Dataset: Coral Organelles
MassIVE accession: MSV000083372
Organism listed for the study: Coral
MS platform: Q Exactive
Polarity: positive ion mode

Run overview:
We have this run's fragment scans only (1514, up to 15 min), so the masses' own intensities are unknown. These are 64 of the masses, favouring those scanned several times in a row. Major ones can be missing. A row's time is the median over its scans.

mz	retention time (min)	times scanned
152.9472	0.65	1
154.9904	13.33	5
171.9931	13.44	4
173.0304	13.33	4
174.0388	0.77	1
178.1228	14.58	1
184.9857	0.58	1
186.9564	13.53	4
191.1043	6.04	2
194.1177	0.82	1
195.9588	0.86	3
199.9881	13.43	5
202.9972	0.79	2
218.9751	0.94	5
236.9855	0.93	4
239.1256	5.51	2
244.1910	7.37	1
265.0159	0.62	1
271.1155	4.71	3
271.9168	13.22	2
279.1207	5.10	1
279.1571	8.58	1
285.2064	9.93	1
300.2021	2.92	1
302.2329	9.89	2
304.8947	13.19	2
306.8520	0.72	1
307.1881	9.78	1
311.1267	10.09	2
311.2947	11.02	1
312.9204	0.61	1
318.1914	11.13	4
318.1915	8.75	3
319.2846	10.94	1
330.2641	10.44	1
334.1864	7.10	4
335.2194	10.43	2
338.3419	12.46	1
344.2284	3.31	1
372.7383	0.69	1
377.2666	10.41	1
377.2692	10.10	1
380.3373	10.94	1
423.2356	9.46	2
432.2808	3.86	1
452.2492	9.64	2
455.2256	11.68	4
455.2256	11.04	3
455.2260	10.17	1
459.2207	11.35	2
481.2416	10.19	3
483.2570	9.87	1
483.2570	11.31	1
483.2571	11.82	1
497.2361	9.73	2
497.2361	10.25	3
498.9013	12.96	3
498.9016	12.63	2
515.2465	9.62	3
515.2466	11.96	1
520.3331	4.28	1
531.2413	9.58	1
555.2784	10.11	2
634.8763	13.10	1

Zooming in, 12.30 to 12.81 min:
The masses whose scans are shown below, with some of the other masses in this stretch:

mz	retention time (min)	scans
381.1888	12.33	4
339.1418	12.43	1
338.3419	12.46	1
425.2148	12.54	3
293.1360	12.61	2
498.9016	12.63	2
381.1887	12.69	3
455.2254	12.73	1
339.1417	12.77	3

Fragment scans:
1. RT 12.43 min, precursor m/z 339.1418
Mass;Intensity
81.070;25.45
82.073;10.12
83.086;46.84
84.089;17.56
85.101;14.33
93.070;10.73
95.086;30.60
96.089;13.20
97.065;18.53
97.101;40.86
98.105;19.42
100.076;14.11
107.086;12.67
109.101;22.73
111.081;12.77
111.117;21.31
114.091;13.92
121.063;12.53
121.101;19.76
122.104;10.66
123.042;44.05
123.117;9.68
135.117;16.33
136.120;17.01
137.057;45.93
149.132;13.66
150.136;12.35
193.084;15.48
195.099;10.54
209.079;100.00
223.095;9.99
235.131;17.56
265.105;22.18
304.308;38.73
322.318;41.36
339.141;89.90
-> Ion C15H24NaO7+, likely [M+Na]+ of C15H24O7; structure open.

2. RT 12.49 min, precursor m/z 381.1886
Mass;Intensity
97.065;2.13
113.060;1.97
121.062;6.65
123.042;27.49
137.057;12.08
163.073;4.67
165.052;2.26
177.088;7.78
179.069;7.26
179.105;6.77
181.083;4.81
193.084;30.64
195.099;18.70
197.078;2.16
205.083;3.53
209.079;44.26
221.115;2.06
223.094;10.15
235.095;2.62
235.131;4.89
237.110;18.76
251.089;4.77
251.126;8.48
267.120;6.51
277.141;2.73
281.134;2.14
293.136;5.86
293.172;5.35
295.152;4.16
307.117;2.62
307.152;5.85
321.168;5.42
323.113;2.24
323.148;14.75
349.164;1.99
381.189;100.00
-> Assigned ions: 323.148 C15H24NaO6+, 209.079 C9H14NaO4+, 195.099 C9H16NaO3+. Ion C18H30NaO7+, likely [M+Na]+ of C18H30O7; structure open.

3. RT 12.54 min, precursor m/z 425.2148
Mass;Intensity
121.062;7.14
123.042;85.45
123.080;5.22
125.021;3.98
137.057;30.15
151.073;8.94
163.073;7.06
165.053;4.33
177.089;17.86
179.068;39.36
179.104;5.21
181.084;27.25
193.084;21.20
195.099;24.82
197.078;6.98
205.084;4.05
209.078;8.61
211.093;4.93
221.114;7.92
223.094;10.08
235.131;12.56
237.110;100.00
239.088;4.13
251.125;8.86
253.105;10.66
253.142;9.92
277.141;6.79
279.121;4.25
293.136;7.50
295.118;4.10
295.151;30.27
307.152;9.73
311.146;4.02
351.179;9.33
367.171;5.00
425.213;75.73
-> Assigned product ions: 295.151 C14H24NaO5+, 195.099 C9H16NaO3+, 177.089 C9H14NaO2+. Ion C20H34NaO8+, likely [M+Na]+ of C20H34O8; structure open.

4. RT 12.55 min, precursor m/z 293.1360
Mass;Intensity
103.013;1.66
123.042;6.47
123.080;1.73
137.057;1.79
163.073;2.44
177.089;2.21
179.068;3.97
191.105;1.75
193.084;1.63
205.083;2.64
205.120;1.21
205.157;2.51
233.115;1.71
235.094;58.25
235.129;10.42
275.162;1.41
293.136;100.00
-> Peaks explained: 235.094 C11H16NaO4+, 205.157 C12H22NaO+, 205.083 C10H14NaO3+, 163.073 C8H12NaO2+. Ion C14H22NaO5+, likely [M+Na]+ of C14H22O5; structure open.

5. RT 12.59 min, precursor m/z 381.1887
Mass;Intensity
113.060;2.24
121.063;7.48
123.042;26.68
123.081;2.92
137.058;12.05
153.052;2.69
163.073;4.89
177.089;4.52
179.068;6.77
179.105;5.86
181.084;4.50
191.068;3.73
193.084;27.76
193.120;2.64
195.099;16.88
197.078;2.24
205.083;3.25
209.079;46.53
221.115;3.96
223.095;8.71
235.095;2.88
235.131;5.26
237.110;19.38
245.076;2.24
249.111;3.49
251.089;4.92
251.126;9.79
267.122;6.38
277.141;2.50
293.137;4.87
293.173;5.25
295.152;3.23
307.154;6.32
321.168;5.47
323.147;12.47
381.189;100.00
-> Fragments: 323.147 C15H24NaO6+, 251.126 C12H20NaO4+, 209.079 C9H14NaO4+, 195.099 C9H16NaO3+. Ion C18H30NaO7+, likely [M+Na]+ of C18H30O7; structure open.

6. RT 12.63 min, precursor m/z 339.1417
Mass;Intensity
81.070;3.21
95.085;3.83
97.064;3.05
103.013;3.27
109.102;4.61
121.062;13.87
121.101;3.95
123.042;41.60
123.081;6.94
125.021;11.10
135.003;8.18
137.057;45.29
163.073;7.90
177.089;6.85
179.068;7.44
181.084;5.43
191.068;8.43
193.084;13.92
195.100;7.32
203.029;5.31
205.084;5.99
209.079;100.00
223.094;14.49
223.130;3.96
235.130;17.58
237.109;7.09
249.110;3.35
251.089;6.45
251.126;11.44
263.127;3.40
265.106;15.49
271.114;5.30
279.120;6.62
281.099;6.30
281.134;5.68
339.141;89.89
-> Assigned ions: 235.130 C12H20NaO3+, 209.079 C9H14NaO4+. Ion C15H24NaO7+, likely [M+Na]+ of C15H24O7; structure open.

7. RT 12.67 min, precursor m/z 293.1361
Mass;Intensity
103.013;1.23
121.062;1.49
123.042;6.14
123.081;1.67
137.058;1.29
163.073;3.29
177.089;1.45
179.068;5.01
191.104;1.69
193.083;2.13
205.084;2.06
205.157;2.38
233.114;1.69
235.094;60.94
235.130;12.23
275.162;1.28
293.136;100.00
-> Peaks explained: 235.094 C11H16NaO4+, 163.073 C8H12NaO2+. Ion C14H22NaO5+, likely [M+Na]+ of C14H22O5; structure open.

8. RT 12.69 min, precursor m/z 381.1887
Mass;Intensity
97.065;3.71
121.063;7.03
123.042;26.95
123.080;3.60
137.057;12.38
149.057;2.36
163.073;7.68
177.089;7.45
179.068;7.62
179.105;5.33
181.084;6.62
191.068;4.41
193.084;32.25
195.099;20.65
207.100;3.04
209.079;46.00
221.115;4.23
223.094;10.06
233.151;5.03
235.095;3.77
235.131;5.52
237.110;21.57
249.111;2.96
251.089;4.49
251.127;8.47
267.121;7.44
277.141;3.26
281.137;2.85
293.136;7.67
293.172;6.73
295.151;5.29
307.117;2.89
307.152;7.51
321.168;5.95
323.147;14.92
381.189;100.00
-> Fragment formulas: 323.147 C15H24NaO6+, 223.094 C10H16NaO4+, 209.079 C9H14NaO4+, 195.099 C9H16NaO3+. Ion C18H30NaO7+, likely [M+Na]+ of C18H30O7; structure open.

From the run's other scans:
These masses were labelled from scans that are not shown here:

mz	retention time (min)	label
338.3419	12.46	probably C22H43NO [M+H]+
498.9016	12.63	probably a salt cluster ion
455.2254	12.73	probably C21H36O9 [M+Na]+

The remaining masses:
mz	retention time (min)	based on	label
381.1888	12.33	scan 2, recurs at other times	probably C18H30O7 [M+Na]+ (perhaps background, or a peak's tail)
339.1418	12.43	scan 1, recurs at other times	probably C15H24O7 [M+Na]+ (perhaps background, or a peak's tail)
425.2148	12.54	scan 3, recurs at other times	probably C20H34O8 [M+Na]+ (perhaps background, or a peak's tail)
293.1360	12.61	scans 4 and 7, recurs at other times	probably C14H22O5 [M+Na]+ (perhaps background, or a peak's tail)
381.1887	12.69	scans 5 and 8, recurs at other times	probably C18H30O7 [M+Na]+ (perhaps background, or a peak's tail)
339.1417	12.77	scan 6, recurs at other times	probably C15H24O7 [M+Na]+ (perhaps background, or a peak's tail)